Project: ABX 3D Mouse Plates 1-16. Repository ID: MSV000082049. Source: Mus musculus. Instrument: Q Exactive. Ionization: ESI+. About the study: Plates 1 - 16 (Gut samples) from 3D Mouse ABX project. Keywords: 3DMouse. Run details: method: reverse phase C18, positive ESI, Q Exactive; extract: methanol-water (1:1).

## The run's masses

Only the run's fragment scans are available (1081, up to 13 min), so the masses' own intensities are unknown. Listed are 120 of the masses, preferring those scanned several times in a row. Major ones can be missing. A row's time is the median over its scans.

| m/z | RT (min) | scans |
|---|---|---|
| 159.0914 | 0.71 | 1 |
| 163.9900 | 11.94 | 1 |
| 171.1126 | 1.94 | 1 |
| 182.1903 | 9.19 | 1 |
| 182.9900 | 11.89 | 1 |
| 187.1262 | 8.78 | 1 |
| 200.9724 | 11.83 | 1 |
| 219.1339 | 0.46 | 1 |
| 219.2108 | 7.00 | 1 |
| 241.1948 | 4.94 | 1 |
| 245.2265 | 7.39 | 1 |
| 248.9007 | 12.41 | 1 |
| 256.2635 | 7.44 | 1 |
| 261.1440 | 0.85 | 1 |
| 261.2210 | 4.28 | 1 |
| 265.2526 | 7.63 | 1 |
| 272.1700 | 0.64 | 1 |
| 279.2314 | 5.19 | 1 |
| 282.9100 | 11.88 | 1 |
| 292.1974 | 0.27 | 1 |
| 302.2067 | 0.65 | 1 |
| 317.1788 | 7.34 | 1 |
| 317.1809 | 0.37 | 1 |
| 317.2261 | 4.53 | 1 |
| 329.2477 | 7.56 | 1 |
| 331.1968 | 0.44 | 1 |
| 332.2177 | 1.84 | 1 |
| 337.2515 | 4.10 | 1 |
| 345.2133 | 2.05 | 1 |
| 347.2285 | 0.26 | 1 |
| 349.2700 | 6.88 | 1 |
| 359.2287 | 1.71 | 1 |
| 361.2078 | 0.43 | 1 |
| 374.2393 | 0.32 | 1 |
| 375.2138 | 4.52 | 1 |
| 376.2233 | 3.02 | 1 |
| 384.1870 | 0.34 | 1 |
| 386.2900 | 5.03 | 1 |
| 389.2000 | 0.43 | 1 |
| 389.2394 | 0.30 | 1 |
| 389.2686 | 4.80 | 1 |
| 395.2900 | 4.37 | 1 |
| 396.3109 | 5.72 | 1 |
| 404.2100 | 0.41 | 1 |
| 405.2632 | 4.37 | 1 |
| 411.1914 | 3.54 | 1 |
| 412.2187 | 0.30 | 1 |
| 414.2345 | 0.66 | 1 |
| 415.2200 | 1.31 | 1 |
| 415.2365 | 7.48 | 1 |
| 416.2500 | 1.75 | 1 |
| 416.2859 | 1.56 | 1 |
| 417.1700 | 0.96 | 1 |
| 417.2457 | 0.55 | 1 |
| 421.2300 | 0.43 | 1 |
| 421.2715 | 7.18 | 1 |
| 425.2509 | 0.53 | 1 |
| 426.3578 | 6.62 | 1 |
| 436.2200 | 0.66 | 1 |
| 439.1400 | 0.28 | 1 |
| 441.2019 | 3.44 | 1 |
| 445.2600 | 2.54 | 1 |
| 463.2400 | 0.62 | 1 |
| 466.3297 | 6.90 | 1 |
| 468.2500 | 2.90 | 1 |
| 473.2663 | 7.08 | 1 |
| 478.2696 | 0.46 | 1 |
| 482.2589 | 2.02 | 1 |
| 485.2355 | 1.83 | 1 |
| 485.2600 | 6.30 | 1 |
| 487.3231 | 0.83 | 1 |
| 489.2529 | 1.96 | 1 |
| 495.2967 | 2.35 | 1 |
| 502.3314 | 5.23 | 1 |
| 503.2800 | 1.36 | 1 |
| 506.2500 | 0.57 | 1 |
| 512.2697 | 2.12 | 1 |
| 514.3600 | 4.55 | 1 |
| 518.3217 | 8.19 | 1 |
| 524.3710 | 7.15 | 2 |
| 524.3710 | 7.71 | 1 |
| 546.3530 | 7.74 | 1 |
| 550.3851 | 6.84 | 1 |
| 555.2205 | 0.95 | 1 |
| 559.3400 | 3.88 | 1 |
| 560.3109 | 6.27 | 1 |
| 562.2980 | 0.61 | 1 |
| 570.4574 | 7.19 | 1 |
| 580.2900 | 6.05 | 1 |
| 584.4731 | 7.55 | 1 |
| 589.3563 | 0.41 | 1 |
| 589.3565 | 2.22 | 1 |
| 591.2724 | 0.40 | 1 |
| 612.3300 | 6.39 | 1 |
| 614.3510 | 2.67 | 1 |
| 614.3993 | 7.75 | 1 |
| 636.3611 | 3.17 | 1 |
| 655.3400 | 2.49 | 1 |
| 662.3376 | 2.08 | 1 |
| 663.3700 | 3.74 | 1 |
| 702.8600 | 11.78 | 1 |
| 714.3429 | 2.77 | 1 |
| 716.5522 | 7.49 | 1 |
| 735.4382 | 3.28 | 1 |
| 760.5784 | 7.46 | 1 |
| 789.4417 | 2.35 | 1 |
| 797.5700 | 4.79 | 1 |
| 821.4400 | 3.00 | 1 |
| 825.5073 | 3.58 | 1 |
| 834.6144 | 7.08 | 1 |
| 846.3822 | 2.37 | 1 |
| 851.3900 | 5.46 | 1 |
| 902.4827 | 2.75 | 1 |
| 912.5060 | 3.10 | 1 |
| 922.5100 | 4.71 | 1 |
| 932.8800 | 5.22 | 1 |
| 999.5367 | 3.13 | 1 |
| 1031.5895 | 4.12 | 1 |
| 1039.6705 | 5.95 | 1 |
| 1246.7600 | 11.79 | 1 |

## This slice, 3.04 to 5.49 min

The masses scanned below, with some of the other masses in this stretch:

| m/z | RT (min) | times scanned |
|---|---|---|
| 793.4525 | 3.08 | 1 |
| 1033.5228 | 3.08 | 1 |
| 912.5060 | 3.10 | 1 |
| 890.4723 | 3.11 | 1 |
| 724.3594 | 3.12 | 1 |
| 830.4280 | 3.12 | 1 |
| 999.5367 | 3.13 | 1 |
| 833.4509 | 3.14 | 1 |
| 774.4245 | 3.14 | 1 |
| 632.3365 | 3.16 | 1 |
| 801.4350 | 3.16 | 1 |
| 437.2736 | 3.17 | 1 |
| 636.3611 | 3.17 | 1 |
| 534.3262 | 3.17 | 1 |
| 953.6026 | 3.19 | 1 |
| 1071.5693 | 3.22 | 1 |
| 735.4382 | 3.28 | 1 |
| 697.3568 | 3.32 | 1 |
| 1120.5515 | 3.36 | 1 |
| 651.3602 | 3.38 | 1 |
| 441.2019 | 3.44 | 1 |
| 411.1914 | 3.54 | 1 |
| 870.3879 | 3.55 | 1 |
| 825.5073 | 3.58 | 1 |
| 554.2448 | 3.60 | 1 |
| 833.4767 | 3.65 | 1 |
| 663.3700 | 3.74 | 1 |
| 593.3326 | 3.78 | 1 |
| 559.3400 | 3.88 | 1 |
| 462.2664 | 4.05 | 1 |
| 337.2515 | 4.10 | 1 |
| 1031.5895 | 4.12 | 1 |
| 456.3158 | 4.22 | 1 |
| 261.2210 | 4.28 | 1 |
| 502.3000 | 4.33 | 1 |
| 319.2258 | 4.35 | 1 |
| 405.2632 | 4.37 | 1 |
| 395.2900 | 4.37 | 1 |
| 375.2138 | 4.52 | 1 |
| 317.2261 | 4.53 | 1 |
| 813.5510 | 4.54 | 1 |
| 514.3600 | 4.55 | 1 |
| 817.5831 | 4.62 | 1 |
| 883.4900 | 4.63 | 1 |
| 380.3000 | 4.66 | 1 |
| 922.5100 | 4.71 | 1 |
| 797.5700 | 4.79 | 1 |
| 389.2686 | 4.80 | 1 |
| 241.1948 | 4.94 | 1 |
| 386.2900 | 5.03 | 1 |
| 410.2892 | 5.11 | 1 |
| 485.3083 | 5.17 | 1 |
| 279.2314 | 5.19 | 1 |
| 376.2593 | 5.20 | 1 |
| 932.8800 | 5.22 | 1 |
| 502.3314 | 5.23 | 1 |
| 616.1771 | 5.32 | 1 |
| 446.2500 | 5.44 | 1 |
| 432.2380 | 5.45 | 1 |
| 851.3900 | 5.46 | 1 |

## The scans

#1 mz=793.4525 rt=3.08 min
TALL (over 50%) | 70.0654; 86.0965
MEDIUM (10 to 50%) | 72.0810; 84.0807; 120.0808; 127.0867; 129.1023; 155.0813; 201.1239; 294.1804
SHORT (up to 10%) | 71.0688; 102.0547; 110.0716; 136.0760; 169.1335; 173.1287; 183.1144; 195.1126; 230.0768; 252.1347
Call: Small ions: 127.0867 C6H11N2O+, 86.0965 C5H12N+, 84.0807 C5H10N+, 72.0810 C4H10N+, 70.0654 C4H8N+.

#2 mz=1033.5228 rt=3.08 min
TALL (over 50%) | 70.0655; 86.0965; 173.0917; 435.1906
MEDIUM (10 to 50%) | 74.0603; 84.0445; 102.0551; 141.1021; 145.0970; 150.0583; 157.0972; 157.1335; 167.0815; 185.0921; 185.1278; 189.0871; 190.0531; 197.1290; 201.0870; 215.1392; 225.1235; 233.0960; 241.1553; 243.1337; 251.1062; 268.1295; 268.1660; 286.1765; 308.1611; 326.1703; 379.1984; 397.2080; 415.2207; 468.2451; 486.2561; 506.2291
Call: Small ions: 173.0917 C7H13N2O3+, 167.0815 C8H11N2O2+, 86.0965 C5H12N+, 74.0603 C3H8NO+, 70.0655 C4H8N+.

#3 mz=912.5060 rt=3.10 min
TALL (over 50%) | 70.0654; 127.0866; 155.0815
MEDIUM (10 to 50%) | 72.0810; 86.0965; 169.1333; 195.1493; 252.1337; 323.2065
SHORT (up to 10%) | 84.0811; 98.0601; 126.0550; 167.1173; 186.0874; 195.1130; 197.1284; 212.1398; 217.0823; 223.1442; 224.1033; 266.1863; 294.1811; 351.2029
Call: Small ions: 155.0815 C7H11N2O2+, 127.0866 C6H11N2O+, 86.0965 C5H12N+, 72.0810 C4H10N+, 70.0654 C4H8N+.

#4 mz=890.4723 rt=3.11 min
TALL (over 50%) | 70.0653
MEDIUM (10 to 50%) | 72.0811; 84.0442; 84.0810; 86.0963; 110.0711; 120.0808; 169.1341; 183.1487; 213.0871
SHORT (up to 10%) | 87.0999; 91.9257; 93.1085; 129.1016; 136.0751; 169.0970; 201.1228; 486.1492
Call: Small ions: 120.0808 C8H10N+, 86.0963 C5H12N+, 84.0810 C5H10N+, 72.0811 C4H10N+, 70.0653 C4H8N+.

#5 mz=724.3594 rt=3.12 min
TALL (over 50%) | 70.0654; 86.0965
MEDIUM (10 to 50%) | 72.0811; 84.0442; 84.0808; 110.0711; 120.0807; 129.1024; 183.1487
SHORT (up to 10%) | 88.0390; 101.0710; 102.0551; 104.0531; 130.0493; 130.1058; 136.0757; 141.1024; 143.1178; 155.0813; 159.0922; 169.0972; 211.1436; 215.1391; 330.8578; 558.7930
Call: Small ions: 120.0807 C8H10N+, 110.0711 C5H8N3+, 86.0965 C5H12N+, 72.0811 C4H10N+, 70.0654 C4H8N+. Candidate ion formulas, none certain: C43H54N3O3S2+, score 0.26.

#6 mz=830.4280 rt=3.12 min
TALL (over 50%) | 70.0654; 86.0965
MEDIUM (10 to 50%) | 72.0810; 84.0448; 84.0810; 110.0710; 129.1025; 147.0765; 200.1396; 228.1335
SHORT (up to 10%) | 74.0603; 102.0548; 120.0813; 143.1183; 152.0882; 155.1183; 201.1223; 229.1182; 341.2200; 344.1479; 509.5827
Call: Peaks explained: 86.0965 C5H12N+, 70.0654 C4H8N+. Tentative composition C35H60N9O14+.

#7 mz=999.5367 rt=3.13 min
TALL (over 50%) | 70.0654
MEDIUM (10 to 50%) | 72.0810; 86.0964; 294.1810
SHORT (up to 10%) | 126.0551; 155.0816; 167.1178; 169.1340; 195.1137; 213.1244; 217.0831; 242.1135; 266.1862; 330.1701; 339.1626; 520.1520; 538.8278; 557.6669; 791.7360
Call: Small ions: 169.1340 C9H17N2O+, 126.0551 C6H8NO2+, 86.0964 C5H12N+, 72.0810 C4H10N+, 70.0654 C4H8N+.

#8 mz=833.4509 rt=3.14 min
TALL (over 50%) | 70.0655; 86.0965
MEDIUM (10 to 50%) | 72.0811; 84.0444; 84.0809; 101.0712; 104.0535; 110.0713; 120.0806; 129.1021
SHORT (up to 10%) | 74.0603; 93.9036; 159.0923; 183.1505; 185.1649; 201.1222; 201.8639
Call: Small ions: 120.0806 C8H10N+, 86.0965 C5H12N+, 84.0809 C5H10N+, 72.0811 C4H10N+, 70.0655 C4H8N+.

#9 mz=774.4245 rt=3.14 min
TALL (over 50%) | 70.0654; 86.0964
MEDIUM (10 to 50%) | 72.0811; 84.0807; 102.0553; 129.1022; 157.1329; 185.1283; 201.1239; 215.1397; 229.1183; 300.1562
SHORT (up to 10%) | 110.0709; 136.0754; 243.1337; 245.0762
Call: Small ions: 102.0553 C4H8NO2+, 86.0964 C5H12N+, 84.0807 C5H10N+, 72.0811 C4H10N+, 70.0654 C4H8N+.

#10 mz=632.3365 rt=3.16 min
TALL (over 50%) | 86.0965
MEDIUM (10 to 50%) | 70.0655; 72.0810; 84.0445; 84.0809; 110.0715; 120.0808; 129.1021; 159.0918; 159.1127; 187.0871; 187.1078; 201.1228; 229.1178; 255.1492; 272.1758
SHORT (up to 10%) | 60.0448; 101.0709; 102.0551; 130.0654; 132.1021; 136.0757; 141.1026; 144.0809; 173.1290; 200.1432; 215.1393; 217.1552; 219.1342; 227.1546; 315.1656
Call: Assigned product ions: 272.1758 C16H22N3O+, 187.1078 C8H15N2O3+, 159.1127 C7H15N2O2+, 86.0965 C5H12N+, 72.0810 C4H10N+, 70.0655 C4H8N+. [M+H]+ of C30H45N7O8; a weak lead is CCC(C)C(NC(=O)C(CC(C)C)NC(=O)C(Cc1c[nH]c2ccccc12)NC(=O)C(N)CO)C(=O)NC(CC(N)=O)C(=O)O or something close to it.

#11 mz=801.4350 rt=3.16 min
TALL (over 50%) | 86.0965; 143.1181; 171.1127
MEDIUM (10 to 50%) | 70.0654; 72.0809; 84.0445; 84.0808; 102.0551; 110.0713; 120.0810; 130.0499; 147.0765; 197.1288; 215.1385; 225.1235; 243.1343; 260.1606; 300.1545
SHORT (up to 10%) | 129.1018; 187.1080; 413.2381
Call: Small ions: 147.0765 C5H11N2O3+, 143.1181 C7H15N2O+, 102.0551 C4H8NO2+, 86.0965 C5H12N+, 70.0654 C4H8N+.

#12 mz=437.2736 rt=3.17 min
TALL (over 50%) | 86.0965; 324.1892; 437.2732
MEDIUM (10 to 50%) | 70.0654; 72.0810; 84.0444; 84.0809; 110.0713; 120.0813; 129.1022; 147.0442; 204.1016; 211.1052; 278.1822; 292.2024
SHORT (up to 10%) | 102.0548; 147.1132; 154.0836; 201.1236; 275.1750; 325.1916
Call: Fragment formulas: 324.1892 C14H27N3NaO4+, 86.0965 C5H12N+. Likely formula C20H38N4O5 ([M+Na]+, ion C20H38N4NaO5+).

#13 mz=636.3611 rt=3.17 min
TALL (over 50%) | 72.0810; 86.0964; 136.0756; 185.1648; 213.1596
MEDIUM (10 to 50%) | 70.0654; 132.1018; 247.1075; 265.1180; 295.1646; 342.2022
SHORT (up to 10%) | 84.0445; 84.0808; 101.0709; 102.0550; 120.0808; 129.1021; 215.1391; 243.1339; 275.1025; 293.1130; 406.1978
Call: Assigned ions: 213.1596 C11H21N2O2+, 185.1648 C10H21N2O+, 136.0756 C8H10NO+, 132.1018 C6H14NO2+, 86.0964 C5H12N+, 72.0810 C4H10N+. Likely formula C31H49N5O9 ([M+H]+, ion C31H50N5O9+).

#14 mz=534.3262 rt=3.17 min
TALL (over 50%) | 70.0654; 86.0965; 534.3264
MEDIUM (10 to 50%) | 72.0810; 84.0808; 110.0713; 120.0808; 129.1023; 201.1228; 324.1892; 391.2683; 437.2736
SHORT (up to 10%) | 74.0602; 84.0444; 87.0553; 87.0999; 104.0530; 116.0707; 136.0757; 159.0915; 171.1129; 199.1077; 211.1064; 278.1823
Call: Tentative composition C25H45N5NaO6+. Another ion of the same compound would help confirm this.

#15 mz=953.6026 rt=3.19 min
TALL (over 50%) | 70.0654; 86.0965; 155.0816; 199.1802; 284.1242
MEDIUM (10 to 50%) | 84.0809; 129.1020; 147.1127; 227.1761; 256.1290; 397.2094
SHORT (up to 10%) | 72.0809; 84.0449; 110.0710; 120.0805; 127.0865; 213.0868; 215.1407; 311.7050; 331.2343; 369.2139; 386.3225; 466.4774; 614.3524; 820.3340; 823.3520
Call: Peaks explained: 86.0965 C5H12N+, 70.0654 C4H8N+. Likely formula C45H80N10O12 ([M+H]+, ion C45H81N10O12+).

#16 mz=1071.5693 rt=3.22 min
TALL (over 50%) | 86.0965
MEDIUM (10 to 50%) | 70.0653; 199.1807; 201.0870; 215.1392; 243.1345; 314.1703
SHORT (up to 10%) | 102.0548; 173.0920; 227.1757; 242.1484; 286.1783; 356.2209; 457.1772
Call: Small ions: 173.0920 C7H13N2O3+, 102.0548 C4H8NO2+, 86.0965 C5H12N+, 70.0653 C4H8N+.

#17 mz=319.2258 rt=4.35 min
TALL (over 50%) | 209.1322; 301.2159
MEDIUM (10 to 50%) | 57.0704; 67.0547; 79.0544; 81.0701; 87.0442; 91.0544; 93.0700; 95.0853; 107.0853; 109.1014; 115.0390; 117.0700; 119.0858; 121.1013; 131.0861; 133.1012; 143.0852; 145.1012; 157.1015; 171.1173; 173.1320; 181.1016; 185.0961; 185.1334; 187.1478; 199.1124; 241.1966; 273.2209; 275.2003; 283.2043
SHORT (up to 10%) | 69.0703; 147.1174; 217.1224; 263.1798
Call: Assigned product ions: 301.2159 C20H29O2+, 275.2003 C18H27O2+, 87.0442 C4H7O2+. The ion is C20H31O3+.

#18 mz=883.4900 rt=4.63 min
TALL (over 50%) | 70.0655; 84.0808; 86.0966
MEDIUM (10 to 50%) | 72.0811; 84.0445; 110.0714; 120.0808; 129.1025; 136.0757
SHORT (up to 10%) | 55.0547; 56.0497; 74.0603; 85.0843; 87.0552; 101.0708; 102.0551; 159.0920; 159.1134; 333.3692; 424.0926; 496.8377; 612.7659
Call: Small ions: 120.0808 C8H10N+, 86.0966 C5H12N+, 84.0808 C5H10N+, 72.0811 C4H10N+, 70.0655 C4H8N+.

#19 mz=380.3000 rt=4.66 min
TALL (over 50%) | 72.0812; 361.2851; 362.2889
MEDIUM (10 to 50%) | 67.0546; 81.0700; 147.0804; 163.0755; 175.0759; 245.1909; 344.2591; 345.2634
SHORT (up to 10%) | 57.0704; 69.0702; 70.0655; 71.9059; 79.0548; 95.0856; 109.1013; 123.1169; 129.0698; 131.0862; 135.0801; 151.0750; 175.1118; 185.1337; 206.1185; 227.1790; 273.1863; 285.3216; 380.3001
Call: Mass differences fit H2O to 362.2889, H2O + NH3 to 345.2634. Small ions: 109.1013 C8H13+, 81.0700 C6H9+, 72.0812 C4H10N+, 70.0655 C4H8N+, 67.0546 C5H7+.

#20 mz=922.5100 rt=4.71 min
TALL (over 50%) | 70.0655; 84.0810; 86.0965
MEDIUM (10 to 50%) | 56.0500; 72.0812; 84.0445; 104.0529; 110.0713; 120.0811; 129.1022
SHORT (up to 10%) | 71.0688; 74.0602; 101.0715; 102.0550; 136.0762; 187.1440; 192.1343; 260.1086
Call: Small ions: 86.0965 C5H12N+, 84.0810 C5H10N+, 84.0445 C4H6NO+, 72.0812 C4H10N+, 70.0655 C4H8N+.

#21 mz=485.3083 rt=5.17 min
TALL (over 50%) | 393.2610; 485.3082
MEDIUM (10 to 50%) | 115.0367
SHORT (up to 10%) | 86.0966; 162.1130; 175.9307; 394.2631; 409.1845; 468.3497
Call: Fragment formulas: 393.2610 C21H38NaO5+, 115.0367 C3H8NaO3+. The ion is C24H46NaO8+.

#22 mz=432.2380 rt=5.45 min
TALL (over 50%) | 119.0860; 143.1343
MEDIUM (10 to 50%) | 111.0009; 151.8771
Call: Tentative composition C24H34NO6+.

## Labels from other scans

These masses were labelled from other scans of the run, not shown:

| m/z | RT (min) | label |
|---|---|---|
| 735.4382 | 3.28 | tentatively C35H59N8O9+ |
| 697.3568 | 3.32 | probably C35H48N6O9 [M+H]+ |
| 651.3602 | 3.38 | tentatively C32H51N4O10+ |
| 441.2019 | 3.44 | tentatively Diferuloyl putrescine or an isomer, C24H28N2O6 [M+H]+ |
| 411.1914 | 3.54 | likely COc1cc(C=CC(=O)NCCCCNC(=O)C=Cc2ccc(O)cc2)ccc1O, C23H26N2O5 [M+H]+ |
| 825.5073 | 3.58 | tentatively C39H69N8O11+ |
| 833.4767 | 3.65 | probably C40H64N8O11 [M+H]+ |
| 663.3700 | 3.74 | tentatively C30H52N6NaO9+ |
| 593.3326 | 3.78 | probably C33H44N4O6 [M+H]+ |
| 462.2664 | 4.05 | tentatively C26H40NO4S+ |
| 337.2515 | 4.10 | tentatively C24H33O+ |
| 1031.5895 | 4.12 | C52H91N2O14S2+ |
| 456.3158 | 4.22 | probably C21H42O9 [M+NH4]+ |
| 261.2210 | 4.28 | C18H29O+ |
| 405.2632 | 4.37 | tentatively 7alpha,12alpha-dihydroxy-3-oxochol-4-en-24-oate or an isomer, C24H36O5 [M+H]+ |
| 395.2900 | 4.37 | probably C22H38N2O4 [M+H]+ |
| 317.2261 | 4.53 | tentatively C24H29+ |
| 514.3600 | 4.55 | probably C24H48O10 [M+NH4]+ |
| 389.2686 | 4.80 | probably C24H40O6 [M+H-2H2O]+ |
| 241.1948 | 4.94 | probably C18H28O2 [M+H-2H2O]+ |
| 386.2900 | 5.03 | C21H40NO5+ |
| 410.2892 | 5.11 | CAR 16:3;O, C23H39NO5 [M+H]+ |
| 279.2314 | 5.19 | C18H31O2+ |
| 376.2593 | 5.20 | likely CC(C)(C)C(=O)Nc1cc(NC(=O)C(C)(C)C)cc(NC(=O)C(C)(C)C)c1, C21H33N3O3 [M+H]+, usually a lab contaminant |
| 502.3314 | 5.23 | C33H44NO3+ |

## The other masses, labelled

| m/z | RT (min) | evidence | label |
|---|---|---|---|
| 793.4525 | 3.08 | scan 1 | unassigned |
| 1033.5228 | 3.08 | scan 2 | unassigned |
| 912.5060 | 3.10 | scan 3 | unassigned |
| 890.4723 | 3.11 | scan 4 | unassigned |
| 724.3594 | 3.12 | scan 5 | unassigned |
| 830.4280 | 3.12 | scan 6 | tentatively C35H60N9O14+ |
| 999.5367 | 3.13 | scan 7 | unassigned |
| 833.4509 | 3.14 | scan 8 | unassigned |
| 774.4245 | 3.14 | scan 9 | unassigned |
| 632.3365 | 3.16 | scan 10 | tentatively CCC(C)C(NC(=O)C(CC(C)C)NC(=O)C(Cc1c[nH]c2ccccc12)NC(=O)C(N)CO)C(=O)NC(CC(N)=O)C(=O)O or an isomer, C30H45N7O8 [M+H]+ |
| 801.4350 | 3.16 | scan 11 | unassigned |
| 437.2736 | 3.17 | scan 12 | probably C20H38N4O5 [M+Na]+ |
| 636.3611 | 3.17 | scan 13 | probably C31H49N5O9 [M+H]+ |
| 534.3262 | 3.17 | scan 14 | tentatively C25H45N5NaO6+ |
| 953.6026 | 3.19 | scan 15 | probably C45H80N10O12 [M+H]+ |
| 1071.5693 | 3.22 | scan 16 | unassigned |
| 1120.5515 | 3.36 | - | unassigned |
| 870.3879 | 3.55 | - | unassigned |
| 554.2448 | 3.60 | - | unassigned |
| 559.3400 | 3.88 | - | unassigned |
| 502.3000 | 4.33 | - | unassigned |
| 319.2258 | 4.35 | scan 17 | C20H31O3+ |
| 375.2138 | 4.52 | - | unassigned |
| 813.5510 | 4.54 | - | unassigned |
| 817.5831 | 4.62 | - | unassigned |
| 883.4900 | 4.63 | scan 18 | unassigned |
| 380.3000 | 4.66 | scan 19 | unassigned |
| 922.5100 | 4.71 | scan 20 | unassigned |
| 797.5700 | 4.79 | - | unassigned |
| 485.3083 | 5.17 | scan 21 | C24H46NaO8+ |
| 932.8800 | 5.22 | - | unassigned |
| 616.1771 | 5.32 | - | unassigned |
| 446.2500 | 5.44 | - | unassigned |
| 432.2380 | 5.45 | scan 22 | tentatively C24H34NO6+ |
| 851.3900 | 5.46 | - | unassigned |